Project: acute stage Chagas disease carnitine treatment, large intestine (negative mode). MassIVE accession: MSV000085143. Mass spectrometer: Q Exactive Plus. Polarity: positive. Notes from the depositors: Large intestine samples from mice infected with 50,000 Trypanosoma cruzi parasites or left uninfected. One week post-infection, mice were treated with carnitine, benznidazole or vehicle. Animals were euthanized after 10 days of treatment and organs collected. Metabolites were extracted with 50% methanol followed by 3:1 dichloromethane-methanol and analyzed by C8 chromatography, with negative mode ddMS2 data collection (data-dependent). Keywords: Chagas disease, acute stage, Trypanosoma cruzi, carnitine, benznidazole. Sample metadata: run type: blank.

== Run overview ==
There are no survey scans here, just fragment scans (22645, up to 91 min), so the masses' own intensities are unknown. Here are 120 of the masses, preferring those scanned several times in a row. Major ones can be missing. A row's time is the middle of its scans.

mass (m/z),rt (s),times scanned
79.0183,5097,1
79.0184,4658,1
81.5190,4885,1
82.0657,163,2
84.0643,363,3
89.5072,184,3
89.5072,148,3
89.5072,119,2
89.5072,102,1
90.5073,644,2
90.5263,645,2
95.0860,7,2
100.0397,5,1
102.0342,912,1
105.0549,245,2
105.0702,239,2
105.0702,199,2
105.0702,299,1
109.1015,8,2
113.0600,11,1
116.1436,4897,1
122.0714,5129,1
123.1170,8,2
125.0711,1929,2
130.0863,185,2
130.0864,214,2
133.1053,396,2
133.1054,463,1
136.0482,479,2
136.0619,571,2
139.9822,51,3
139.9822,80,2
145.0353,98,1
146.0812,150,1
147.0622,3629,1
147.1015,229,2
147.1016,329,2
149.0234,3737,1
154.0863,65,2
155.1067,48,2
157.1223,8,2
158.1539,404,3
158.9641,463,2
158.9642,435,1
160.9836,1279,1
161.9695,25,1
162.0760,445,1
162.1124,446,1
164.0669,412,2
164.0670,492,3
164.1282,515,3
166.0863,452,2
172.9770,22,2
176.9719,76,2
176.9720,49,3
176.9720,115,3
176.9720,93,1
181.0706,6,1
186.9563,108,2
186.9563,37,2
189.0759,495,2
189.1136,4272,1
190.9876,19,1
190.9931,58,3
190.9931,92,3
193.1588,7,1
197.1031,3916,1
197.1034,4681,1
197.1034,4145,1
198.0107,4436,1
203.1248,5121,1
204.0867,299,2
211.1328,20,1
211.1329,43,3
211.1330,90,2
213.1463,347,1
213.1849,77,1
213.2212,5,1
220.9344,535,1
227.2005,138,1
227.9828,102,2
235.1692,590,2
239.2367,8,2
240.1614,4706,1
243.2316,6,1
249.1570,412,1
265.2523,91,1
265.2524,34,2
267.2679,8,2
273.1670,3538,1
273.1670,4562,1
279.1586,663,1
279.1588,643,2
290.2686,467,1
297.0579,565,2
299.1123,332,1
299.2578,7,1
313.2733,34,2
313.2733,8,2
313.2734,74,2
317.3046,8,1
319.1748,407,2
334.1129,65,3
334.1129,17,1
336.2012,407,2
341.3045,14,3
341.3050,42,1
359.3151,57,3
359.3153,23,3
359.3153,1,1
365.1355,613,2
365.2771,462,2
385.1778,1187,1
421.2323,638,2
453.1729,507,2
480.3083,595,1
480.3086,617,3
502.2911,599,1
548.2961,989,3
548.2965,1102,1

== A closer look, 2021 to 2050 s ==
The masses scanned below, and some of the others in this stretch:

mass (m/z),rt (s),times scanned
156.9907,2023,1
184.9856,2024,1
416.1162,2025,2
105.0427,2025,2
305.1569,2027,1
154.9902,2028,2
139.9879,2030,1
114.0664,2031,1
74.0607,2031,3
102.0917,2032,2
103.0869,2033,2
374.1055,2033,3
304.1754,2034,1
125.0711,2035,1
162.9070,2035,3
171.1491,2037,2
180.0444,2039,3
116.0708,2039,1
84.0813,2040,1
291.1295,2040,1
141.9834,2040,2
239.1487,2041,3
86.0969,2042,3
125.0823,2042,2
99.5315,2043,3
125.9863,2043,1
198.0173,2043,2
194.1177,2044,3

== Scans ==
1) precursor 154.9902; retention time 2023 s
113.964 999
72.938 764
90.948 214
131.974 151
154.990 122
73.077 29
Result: Likely inorganic or metal-containing ion.

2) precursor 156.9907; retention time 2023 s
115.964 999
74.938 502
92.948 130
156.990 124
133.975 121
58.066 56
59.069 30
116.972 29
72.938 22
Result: Likely inorganic or metal-containing ion.

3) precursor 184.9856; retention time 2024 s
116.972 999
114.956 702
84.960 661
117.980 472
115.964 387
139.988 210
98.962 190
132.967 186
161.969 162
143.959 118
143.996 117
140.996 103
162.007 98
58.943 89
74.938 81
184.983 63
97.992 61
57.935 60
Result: Likely inorganic or metal-containing ion.

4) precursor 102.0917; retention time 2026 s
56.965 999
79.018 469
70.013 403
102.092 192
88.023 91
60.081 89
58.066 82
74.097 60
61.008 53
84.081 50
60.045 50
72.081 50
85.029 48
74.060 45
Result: Small ions: 84.081 C5H10N+, 74.097 C4H12N+.

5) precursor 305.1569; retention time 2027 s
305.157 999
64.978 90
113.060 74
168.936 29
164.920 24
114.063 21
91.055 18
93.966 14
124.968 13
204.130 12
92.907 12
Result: Small ions: 113.060 C6H9O2+, 91.055 C7H7+. Commonly read as 91.055 (benzyl or tropylium), though other structures fit.

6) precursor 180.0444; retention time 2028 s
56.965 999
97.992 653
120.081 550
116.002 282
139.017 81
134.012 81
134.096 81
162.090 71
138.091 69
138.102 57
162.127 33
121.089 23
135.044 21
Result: Reads as calcium adduct ion (CaC6H10N3O+).

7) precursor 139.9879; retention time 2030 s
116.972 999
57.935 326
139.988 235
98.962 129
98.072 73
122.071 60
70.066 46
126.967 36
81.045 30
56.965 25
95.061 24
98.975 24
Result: Likely inorganic or metal-containing ion.

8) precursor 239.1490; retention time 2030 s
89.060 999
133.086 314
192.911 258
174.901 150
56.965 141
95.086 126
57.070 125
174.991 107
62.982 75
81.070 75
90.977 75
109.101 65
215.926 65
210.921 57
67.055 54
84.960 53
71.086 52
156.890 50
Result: [M+H]+ of C10H22O6; a weak lead is pentaethylene glycol, OCCOCCOCCOCCOCCO or something close to it.
Chance of each structure for C10H22O6 [M+H]+:
  pentaethylene glycol, OCCOCCOCCOCCOCCO (0.31)
  none of these (0.69)
Assigned peaks:
  57.070 C4H9+
  67.055 C5H7+
  71.086 C5H11+
  81.070 C6H9+
  89.060 C4H9O2+
  95.086 C7H11+
  109.101 C8H13+
  133.086 C6H13O3+

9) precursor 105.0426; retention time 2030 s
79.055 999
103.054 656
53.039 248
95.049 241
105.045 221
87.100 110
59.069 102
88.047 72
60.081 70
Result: Unassigned.

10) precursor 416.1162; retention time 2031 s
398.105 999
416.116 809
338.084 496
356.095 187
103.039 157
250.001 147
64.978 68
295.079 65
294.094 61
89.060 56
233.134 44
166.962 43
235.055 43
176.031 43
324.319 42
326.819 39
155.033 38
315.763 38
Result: Ion C15H23NNaO11+, likely [M+Na]+ of C15H23NO11; structure open.
Chance of each structure for C15H23NO11 [M+Na]+:
  CC(=O)NC1C(O)CC(O)(C(=O)O)OC1C(OC(C)=O)C(O)COC(C)=O (0.13)
  CC(=O)NC1C(O)CC(O)(C(=O)O)OC1C(O)C(COC(C)=O)OC(C)=O (0.08)
  CC(=O)NC(C(O)CC(=O)C(=O)O)C(O)C(OC(C)=O)C(O)COC(C)=O (0.04)
  CC(=O)NC1C(OC(C)=O)CC(O)(C(=O)O)OC1C(O)C(O)COC(C)=O (in silico) (0.03)
  none of these (0.72)
Assigned peaks:
  89.060 C4H9O2+
  103.039 C4H7O3+
  294.094 C12H17NNaO6+
  295.079 C12H16NaO7+
  338.084 C13H17NNaO8+
  356.095 C13H19NNaO9+
  398.105 C15H21NNaO10+
  416.116 C15H23NNaO11+ (precursor)

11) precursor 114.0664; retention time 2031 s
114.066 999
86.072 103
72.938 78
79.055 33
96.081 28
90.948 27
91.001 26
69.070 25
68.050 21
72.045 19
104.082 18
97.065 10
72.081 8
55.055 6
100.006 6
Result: [M+H]+ of C4H7N3O; a weak lead is Creatinine, CN1CC(=O)NC1=N or something close to it.

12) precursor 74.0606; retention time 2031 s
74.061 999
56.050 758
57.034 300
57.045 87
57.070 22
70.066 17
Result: Ion formula probably C3H8NO+.
Chance of each structure for C3H7NO [M+H]+:
  2-aminoprop-2-en-1-ol, C=C(N)CO (0.15)
  N-Methylacetamide, CNC(C)=O (0.11)
  Propanamide, CCC(N)=O (0.09)
  3-aminoprop-2-en-1-ol, NC=CCO (0.08)
  Aminoacetone, CC(=O)CN (0.07)
  none of these (0.50)
Assigned peaks:
  56.050 C3H6N+
  57.034 C3H5O+
  74.061 C3H8NO+ (precursor)

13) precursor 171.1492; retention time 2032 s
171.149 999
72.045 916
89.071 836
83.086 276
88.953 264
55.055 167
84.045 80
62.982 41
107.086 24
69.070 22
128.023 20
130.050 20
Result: Ion C9H19N2O+, likely [M+H]+ of C9H18N2O; structure open.
Chance of each structure for C9H18N2O [M+H]+:
  3-Cyclohexyl-1,1-dimethylurea, CN(C)C(=O)NC1CCCCC1 (0.36)
  none of these (0.64)
Assigned peaks:
  55.055 C4H7+
  72.045 C3H6NO+
  83.086 C6H11+
  84.045 C4H6NO+
  89.071 C3H9N2O+
  171.149 C9H19N2O+ (precursor)

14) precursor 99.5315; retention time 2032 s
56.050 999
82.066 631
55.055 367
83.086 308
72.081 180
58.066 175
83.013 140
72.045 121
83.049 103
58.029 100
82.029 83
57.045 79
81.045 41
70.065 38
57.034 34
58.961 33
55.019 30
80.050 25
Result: Unassigned.

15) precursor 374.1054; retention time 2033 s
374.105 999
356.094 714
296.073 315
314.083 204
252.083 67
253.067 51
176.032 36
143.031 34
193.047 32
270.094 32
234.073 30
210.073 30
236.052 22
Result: Ion C13H21NNaO10+, likely [M+Na]+ of C13H21NO10; structure open.

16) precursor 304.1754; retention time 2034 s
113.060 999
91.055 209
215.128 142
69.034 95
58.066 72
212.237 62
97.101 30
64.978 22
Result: [M+NH4]+ of C14H22O6, probably C=C(C)C(=O)OCCOCCOCCOC(=O)C(=C)C. Likely class: Carboxylic acids and derivatives.
Chance of each structure for C14H22O6 [M+NH4]+:
  C=C(C)C(=O)OCCOCCOCCOC(=O)C(=C)C (0.75)
  none of these (0.25)
Assigned peaks:
  69.034 C4H5O+
  91.055 C7H7+
  113.060 C6H9O2+
  215.128 C11H19O4+

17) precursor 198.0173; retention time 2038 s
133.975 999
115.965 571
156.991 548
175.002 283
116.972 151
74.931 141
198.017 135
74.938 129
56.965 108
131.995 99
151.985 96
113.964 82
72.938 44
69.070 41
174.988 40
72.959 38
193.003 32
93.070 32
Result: Likely inorganic or metal-containing ion.

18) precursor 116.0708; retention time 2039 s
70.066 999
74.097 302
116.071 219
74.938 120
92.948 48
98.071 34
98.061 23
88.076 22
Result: [M+H]+ of C5H9NO2, probably Proline, O=C(O)C1CCCN1. Likely class: Carboxylic acids and derivatives.
Chance of each structure for C5H9NO2 [M+H]+:
  Proline, O=C(O)C1CCCN1 (0.81)
  2-(prop-1-enylamino)acetic acid, CC=CNCC(=O)O (0.03)
  none of these (0.16)
Assigned peaks:
  70.066 C4H8N+ pyrrolinium (proline/pyrrolidine immonium)
  116.071 C5H10NO2+ (precursor)

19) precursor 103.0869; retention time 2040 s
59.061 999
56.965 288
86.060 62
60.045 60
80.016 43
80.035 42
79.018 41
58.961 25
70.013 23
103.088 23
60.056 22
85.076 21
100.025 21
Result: Ion formula probably C4H11N2O+. The call may need more than this one scan.
Assigned peaks:
  59.061 C2H7N2+
  60.045 C2H6NO+
  86.060 C4H8NO+
  103.088 C4H11N2O+ (precursor)

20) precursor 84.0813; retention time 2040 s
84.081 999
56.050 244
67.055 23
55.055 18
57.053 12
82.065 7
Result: Neutral losses: C2H4 to 56.050. Small ions: 67.055 C5H7+.

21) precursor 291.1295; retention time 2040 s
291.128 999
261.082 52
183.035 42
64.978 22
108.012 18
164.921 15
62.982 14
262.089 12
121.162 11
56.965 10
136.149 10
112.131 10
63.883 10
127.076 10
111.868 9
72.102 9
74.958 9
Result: Ion formula probably C20H20P+. The call may need more than this one scan.

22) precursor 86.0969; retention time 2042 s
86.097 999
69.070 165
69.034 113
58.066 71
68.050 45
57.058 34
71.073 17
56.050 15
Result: Neutral losses: NH3 to 69.070, C2H4 to 58.066.

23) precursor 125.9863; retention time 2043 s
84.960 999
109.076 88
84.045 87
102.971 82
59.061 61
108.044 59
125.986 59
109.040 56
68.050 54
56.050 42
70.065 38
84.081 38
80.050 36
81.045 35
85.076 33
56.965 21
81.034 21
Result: Reads as calcium adduct ion (CaC3H4NO2+).

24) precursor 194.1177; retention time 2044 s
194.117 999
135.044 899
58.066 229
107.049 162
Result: Tentatively (4-carboxyphenyl)methyl-trimethylazanium, C[N+](C)(C)Cc1ccc(C(=O)O)cc1 (C11H16NO2, [M]+).
Chance of each structure for C11H16NO2 [M]+:
  (4-carboxyphenyl)methyl-trimethylazanium, C[N+](C)(C)Cc1ccc(C(=O)O)cc1 (0.58)
  (3-carboxyphenyl)methyl-trimethylazanium, C[N+](C)(C)Cc1cccc(C(=O)O)c1 (0.06)
  none of these (0.36)
Assigned peaks:
  58.066 C3H8N+
  107.049 C7H7O+
  135.044 C8H7O2+
  194.117 C11H16NO2+ (precursor)

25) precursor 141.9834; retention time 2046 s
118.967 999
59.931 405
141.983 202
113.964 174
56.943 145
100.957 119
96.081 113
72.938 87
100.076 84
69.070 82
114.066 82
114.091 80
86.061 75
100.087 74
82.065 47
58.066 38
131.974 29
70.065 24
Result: No annotation.

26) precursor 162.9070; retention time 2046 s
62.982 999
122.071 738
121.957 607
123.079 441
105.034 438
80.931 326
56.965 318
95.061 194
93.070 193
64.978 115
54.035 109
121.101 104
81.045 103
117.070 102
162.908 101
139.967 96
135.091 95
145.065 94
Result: Not annotated.

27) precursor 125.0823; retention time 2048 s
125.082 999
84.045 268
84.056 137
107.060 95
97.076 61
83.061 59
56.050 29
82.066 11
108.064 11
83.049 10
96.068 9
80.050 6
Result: Small ions: 97.076 C5H9N2+, 84.056 C3H6N3+, 84.045 C4H6NO+, 83.061 C4H7N2+. Commonly read as 84.045 (glutamate or glutamine fragment), though other structures fit.

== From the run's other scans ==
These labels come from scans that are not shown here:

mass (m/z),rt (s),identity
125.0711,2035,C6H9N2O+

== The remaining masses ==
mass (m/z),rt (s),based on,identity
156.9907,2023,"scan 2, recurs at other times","probably an inorganic or metal-containing ion (perhaps background, or a peak's tail)"
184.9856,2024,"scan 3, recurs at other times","probably an inorganic or metal-containing ion (perhaps background, or a peak's tail)"
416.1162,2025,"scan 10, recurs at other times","probably C15H23NO11 [M+Na]+ (perhaps background, or a peak's tail)"
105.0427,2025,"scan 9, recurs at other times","not assigned (perhaps background, or a peak's tail)"
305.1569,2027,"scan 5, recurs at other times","not assigned (perhaps background, or a peak's tail)"
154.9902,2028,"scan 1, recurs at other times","probably an inorganic or metal-containing ion (perhaps background, or a peak's tail)"
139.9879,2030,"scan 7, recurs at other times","probably an inorganic or metal-containing ion (perhaps background, or a peak's tail)"
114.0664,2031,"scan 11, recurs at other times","tentatively Creatinine or an isomer, C4H7N3O [M+H]+ (perhaps background, or a peak's tail)"
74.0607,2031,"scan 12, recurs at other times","tentatively C3H8NO+ (perhaps background, or a peak's tail)"
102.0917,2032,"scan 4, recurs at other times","not assigned (perhaps background, or a peak's tail)"
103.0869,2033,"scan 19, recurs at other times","tentatively C4H11N2O+ (perhaps background, or a peak's tail)"
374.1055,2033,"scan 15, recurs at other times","probably C13H21NO10 [M+Na]+ (perhaps background, or a peak's tail)"
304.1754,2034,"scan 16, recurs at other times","likely C=C(C)C(=O)OCCOCCOCCOC(=O)C(=C)C, C14H22O6 [M+NH4]+, usually a lab contaminant (perhaps background, or a peak's tail)"
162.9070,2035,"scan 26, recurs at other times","not assigned (perhaps background, or a peak's tail)"
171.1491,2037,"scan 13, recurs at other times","probably C9H18N2O [M+H]+ (perhaps background, or a peak's tail)"
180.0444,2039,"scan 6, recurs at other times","probably a calcium adduct ion (perhaps background, or a peak's tail)"
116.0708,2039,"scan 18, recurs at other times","likely Proline, C5H9NO2 [M+H]+ (perhaps background, or a peak's tail)"
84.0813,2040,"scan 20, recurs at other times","not assigned (perhaps background, or a peak's tail)"
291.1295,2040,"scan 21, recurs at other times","tentatively C20H20P+ (perhaps background, or a peak's tail)"
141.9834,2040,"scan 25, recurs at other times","not assigned (perhaps background, or a peak's tail)"
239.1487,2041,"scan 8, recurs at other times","tentatively pentaethylene glycol or an isomer, C10H22O6 [M+H]+, usually a lab contaminant (perhaps background, or a peak's tail)"
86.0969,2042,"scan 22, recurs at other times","not assigned (perhaps background, or a peak's tail)"
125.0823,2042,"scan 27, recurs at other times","not assigned (perhaps background, or a peak's tail)"
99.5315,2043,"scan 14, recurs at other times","not assigned (perhaps background, or a peak's tail)"
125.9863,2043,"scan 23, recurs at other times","probably a calcium adduct ion (perhaps background, or a peak's tail)"
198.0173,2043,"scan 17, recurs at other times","probably an inorganic or metal-containing ion (perhaps background, or a peak's tail)"
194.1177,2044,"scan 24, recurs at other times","tentatively (4-carboxyphenyl)methyl-trimethylazanium, C11H16NO2 [M]+, usually a lab contaminant (perhaps background, or a peak's tail)"